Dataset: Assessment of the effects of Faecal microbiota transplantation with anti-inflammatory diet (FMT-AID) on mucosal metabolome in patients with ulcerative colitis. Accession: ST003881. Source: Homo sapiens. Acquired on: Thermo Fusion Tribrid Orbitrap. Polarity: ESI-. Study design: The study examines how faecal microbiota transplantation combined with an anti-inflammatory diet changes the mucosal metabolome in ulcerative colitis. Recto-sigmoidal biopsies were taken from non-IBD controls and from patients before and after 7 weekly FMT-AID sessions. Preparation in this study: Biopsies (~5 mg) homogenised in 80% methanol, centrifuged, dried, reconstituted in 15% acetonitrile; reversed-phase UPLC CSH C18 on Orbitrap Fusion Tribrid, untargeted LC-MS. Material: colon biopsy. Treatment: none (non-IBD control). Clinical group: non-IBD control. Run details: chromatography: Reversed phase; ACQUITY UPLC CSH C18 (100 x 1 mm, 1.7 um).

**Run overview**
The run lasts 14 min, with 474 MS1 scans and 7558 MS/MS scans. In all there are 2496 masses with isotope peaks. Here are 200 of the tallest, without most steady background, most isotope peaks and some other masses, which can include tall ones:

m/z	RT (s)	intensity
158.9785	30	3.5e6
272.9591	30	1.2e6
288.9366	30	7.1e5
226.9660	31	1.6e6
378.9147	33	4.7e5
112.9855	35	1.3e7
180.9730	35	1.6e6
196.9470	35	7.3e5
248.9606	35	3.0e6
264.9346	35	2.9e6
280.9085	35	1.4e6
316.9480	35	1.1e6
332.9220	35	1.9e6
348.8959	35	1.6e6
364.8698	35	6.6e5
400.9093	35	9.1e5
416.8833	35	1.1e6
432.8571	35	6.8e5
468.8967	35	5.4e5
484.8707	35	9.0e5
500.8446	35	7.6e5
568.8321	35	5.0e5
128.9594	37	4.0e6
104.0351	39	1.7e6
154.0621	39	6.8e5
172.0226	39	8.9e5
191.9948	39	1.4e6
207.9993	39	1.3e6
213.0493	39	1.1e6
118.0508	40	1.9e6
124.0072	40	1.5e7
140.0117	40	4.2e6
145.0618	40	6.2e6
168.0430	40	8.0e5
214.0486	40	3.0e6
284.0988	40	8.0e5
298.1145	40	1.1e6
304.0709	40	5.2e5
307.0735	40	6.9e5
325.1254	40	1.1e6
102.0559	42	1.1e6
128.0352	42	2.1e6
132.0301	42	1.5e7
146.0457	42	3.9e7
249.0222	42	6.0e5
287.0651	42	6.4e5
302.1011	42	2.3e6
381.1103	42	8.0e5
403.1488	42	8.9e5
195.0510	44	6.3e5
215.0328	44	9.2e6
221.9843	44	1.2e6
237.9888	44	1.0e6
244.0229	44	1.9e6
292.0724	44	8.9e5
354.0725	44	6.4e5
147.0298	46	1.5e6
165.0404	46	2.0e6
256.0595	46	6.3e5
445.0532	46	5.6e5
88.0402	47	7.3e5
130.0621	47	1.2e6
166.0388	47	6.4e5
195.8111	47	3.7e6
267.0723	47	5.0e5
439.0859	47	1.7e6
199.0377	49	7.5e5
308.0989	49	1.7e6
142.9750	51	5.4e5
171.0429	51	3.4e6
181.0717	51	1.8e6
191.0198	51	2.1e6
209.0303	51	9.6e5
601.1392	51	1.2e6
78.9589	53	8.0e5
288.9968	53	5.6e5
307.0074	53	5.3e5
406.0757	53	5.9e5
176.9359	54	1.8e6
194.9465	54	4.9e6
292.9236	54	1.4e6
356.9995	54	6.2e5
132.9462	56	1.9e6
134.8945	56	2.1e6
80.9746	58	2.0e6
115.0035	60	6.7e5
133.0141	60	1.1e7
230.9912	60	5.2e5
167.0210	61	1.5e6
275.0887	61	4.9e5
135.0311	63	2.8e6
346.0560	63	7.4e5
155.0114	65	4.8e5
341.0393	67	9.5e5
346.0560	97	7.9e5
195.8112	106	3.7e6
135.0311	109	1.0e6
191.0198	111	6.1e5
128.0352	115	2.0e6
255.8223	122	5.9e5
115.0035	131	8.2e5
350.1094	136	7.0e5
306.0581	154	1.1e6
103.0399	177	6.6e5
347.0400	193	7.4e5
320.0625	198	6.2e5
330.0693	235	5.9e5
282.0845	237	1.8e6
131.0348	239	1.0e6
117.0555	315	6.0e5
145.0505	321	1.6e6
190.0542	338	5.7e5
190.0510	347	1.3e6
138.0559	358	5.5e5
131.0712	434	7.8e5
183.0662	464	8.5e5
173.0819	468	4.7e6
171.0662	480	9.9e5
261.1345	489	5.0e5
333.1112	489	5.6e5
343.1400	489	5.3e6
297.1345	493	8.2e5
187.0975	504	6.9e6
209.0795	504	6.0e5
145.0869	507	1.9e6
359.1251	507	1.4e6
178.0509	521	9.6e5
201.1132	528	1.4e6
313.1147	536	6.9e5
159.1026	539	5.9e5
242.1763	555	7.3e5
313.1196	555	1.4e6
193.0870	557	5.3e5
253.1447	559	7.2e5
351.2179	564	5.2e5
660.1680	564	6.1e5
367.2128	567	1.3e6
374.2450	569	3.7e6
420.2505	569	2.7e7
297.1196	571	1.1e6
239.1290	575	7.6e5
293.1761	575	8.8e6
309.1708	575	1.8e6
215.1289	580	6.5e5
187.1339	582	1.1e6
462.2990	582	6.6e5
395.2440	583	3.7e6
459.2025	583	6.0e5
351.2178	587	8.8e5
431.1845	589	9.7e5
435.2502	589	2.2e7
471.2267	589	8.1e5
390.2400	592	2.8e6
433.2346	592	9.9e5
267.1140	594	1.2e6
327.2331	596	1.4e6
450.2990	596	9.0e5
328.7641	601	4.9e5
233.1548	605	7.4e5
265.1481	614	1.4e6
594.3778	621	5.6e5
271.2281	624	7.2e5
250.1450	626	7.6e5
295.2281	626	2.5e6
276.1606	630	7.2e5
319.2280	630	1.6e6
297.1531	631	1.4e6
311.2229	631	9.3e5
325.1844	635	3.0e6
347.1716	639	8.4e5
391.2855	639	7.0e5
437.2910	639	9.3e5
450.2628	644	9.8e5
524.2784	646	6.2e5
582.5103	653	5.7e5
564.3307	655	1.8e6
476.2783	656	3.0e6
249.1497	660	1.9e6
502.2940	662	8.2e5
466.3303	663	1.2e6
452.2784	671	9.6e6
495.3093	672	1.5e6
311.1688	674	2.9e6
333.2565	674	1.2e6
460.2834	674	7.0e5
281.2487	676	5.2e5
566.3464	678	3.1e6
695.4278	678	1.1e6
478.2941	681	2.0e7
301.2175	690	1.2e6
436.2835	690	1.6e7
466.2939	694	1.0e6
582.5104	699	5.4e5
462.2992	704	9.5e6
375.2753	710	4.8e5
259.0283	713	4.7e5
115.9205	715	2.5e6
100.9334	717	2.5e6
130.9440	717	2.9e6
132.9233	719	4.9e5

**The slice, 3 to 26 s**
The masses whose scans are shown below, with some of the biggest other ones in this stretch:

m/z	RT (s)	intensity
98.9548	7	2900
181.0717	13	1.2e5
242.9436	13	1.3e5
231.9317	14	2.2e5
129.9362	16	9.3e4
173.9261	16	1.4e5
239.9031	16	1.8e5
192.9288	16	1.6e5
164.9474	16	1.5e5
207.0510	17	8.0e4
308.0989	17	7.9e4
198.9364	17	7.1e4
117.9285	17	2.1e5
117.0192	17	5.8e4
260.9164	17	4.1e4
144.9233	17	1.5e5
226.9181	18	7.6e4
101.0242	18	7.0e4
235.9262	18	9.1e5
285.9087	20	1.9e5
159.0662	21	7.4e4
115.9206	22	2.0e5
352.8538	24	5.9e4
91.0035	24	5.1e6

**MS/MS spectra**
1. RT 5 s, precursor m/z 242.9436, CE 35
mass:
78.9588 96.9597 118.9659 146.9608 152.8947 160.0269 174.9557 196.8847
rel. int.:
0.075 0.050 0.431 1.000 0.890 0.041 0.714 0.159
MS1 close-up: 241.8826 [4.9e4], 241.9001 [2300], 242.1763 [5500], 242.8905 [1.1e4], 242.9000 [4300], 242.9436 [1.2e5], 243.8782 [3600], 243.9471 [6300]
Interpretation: Reads as inorganic or metal-containing ion.

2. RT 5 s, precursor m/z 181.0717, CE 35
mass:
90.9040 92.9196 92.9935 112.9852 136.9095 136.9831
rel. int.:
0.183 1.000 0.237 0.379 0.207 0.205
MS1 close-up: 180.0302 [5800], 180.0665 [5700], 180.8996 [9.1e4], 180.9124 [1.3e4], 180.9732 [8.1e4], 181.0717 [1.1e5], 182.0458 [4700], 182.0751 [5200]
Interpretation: Ion formula probably C6H13O6-. This spectrum alone may not be enough to confirm it. Some main peaks are unassigned, so the spectrum may be mixed. The spectrum may be mixed.

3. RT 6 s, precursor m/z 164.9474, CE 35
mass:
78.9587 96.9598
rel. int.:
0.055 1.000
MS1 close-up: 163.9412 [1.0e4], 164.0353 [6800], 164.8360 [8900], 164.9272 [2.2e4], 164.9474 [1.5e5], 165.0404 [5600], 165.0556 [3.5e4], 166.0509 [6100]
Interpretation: Reads as inorganic or metal-containing ion.

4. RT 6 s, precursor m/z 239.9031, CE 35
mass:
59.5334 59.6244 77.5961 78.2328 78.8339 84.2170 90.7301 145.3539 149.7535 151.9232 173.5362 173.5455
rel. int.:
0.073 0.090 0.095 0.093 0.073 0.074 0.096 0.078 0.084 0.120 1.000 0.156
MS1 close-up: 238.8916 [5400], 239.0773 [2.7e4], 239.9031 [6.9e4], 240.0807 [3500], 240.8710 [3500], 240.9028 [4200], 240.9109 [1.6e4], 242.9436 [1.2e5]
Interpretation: Reads as inorganic or metal-containing ion. A better scan would help confirm this.

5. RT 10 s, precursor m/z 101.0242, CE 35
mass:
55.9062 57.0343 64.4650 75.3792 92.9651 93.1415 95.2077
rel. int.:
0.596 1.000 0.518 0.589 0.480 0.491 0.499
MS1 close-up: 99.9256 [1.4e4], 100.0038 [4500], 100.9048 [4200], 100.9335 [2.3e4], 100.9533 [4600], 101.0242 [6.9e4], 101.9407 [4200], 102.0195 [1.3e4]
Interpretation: Ion formula probably C4H5O3-. Some main peaks are unassigned, so the spectrum may be mixed.

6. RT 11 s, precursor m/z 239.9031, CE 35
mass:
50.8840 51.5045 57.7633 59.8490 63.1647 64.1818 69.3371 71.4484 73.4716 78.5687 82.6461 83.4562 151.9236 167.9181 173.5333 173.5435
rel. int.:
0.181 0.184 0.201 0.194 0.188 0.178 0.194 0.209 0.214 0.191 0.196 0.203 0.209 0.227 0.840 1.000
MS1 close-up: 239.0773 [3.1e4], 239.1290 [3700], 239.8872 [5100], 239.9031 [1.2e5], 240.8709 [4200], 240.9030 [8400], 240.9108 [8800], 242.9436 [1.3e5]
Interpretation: Reads as iron adduct ion (FeC3H4O7S-).

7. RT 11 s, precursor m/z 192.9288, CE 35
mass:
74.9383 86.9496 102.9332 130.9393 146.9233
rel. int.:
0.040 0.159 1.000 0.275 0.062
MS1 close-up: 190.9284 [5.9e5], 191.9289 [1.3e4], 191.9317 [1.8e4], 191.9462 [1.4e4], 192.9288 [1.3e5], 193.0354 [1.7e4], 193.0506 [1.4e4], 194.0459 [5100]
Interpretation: Reads as inorganic or metal-containing ion.

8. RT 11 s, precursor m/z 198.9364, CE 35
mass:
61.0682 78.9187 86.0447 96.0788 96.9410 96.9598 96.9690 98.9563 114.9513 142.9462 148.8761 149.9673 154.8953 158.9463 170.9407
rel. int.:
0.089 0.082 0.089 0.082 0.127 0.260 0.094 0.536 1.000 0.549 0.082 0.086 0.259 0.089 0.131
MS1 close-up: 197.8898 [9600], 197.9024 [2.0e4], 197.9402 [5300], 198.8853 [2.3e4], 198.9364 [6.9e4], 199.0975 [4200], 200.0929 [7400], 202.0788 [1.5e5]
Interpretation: Reads as inorganic or metal-containing ion.

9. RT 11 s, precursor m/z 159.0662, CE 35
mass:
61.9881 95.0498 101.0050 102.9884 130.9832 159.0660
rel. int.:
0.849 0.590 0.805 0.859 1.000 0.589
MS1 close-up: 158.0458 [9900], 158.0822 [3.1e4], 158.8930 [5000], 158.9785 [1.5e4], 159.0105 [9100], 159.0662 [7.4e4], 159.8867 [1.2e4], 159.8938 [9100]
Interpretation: Ion formula probably C7H11O4-. A better scan would help confirm this. Some main peaks are unassigned, so the spectrum may be mixed.

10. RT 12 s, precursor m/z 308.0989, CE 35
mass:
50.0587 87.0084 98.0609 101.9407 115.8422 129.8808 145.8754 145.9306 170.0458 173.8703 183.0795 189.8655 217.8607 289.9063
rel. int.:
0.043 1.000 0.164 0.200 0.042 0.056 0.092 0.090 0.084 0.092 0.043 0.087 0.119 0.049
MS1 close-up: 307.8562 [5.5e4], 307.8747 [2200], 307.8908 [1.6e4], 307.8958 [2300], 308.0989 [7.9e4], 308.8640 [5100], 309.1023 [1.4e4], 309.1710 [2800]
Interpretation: Tentatively N-acetylneuraminate, CC(=O)NC1C(O)CC(O)(C(=O)O)OC1C(O)C(O)CO (C11H19NO9, [M-H]-). Class: Organooxygen compounds.
Chance of each structure for C11H19NO9 [M-H]-: N-acetylneuraminate, CC(=O)NC1C(O)CC(O)(C(=O)O)OC1C(O)C(O)CO, p=0.57; Aceneuramic acid, CC(=O)NC(C(O)CC(=O)C(=O)O)C(O)C(O)C(O)CO, p=0.10; none of these, p=0.33
Fragment ions: 87.0084 C3H3O3-; 98.0609 C5H8NO-; 170.0458 C7H8NO4- loss of C4H10O5

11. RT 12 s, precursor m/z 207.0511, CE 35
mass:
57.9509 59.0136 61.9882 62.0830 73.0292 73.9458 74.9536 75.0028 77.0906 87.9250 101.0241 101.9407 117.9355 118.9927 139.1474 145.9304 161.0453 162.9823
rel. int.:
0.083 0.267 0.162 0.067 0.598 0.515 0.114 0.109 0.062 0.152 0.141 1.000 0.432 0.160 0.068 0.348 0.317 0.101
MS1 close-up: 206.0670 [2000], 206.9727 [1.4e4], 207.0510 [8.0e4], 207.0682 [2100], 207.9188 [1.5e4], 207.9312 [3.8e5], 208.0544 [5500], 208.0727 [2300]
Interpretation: The ion is C7H11O7-. Some main peaks are unassigned, so the spectrum may be mixed.

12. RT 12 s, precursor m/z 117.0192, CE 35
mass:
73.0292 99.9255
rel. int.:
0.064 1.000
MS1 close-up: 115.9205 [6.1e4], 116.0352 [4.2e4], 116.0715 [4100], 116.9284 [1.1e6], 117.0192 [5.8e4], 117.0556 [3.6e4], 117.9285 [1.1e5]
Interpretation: The ion is C4H5O4-. Some main peaks are unassigned, so the spectrum may be mixed. The spectrum may be mixed.

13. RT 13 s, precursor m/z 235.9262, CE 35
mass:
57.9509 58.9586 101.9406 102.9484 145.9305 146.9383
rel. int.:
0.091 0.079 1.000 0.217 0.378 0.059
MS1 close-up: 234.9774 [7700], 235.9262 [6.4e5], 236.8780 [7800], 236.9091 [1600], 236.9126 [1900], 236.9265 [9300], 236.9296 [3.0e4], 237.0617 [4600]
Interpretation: Reads as inorganic or metal-containing ion.

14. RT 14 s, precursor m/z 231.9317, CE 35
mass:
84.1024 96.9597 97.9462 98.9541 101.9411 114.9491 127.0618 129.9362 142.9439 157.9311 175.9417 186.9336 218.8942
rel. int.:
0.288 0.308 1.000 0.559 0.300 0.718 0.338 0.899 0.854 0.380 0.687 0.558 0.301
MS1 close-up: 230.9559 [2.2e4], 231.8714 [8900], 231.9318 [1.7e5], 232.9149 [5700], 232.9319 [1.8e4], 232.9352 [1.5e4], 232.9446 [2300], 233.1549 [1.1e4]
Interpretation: Reads as inorganic or metal-containing ion.

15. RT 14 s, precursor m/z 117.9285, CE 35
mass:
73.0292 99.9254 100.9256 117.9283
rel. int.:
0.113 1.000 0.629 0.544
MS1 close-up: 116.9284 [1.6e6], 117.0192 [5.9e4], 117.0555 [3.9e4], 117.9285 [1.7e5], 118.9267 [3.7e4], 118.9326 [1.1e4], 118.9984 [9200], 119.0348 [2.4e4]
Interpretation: Reads as inorganic or metal-containing ion.

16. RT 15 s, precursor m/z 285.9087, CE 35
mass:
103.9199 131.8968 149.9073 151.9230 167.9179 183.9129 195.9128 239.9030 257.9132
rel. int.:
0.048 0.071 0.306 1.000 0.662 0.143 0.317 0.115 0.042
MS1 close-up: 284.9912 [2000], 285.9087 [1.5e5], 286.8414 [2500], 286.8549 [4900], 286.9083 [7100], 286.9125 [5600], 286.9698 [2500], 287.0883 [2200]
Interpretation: Reads as inorganic or metal-containing ion.

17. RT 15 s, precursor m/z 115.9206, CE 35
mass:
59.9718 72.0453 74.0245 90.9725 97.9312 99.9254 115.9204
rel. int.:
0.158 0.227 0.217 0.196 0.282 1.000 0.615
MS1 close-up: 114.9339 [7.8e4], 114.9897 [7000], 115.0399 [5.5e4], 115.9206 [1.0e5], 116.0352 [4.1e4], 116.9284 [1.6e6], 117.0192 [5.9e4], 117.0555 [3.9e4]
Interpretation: Formula: undetermined. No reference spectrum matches.

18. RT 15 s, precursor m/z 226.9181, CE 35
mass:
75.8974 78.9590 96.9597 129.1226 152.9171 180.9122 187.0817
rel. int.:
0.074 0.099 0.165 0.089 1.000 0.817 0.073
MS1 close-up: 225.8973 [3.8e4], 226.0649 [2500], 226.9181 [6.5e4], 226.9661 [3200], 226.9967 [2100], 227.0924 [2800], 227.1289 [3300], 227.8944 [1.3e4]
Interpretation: Reads as inorganic or metal-containing ion.

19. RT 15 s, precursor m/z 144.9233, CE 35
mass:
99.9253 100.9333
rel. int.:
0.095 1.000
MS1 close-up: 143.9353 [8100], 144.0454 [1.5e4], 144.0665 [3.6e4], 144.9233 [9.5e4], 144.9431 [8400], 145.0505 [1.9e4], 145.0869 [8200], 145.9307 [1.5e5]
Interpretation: Reads as inorganic or metal-containing ion.

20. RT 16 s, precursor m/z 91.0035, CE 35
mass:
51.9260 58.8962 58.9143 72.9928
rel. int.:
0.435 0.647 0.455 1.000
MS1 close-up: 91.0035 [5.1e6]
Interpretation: Reads as inorganic or metal-containing ion.

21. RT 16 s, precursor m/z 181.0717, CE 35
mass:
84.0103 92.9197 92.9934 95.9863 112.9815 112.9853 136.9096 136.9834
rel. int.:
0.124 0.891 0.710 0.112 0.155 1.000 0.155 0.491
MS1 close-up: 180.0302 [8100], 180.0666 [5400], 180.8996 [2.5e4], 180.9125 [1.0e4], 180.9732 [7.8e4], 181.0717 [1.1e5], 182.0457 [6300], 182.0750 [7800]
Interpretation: Ion formula probably C6H13O6-. A better scan would help confirm this. Some main peaks are unassigned, so the spectrum may be mixed. The spectrum may be mixed.

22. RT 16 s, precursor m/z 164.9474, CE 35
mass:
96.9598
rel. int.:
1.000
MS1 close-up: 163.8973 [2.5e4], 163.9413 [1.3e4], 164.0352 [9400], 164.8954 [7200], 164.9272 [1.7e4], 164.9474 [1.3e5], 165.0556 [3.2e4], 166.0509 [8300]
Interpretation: Reads as inorganic or metal-containing ion.

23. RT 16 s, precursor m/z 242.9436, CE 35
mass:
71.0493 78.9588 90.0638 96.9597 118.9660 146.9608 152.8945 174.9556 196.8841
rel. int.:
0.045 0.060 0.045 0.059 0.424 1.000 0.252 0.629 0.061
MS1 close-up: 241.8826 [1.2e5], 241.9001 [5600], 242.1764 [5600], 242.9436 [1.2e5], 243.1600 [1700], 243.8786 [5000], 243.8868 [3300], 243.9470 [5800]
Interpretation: Reads as inorganic or metal-containing ion.

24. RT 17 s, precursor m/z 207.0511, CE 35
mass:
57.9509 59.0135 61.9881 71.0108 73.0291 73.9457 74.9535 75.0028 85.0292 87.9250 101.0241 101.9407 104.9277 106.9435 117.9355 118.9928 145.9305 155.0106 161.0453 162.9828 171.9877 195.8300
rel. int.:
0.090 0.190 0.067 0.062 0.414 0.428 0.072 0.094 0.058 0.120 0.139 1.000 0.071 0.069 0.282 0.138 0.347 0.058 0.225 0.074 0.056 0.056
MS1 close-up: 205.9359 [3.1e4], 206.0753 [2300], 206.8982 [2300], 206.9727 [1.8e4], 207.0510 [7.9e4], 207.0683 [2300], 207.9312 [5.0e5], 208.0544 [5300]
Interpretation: The ion is C7H11O7-. Some main peaks are unassigned, so the spectrum may be mixed.

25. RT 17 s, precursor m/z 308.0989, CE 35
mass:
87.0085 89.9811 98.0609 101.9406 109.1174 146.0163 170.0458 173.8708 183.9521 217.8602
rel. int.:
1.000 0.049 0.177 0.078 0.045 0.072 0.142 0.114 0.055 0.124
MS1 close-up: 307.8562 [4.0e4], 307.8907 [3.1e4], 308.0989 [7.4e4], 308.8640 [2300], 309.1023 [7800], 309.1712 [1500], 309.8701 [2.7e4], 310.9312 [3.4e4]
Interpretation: Tentatively N-acetylneuraminate, CC(=O)NC1C(O)CC(O)(C(=O)O)OC1C(O)C(O)CO (C11H19NO9, [M-H]-). Class: Organooxygen compounds. The spectrum may be mixed.
Chance of each structure for C11H19NO9 [M-H]-: N-acetylneuraminate, CC(=O)NC1C(O)CC(O)(C(=O)O)OC1C(O)C(O)CO, p=0.57; Aceneuramic acid, CC(=O)NC(C(O)CC(=O)C(=O)O)C(O)C(O)C(O)CO, p=0.10; none of these, p=0.33
Fragment ions: 87.0085 C3H3O3-; 98.0609 C5H8NO-; 170.0458 C7H8NO4- loss of C4H10O5

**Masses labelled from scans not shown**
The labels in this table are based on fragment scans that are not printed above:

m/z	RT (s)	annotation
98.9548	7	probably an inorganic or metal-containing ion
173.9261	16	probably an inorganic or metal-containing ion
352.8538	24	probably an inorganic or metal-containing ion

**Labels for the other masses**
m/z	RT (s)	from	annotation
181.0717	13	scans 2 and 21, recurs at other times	tentatively C6H13O6- (the spectrum may be mixed) (perhaps background, or a peak's tail)
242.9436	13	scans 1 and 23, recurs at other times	probably an inorganic or metal-containing ion (perhaps background, or a peak's tail)
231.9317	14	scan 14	probably an inorganic or metal-containing ion
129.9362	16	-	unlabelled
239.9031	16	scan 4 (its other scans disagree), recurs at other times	probably an inorganic or metal-containing ion (perhaps background, or a peak's tail)
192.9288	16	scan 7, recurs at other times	probably an inorganic or metal-containing ion (perhaps background, or a peak's tail)
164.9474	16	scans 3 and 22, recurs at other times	probably an inorganic or metal-containing ion (perhaps background, or a peak's tail)
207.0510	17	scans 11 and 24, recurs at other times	probably C7H11O7- (the spectrum may be mixed) (perhaps background, or a peak's tail)
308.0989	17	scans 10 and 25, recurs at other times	tentatively N-acetylneuraminate, C11H19NO9 [M-H]- (perhaps background, or a peak's tail)
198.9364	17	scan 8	probably an inorganic or metal-containing ion
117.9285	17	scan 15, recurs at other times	probably an inorganic or metal-containing ion (perhaps background, or a peak's tail)
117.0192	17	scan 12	probably C4H5O4- (the spectrum may be mixed)
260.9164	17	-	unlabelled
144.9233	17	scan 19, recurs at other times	probably an inorganic or metal-containing ion (perhaps background, or a peak's tail)
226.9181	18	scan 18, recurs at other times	probably an inorganic or metal-containing ion (perhaps background, or a peak's tail)
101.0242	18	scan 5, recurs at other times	tentatively C4H5O3- (the spectrum may be mixed) (perhaps background, or a peak's tail)
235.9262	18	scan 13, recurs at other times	probably an inorganic or metal-containing ion (perhaps background, or a peak's tail)
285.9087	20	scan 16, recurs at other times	probably an inorganic or metal-containing ion (perhaps background, or a peak's tail)
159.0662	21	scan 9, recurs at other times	tentatively C7H11O4- (the spectrum may be mixed) (perhaps background, or a peak's tail)
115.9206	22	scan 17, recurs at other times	unlabelled (perhaps background, or a peak's tail)
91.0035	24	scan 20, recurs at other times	probably an inorganic or metal-containing ion (perhaps background, or a peak's tail)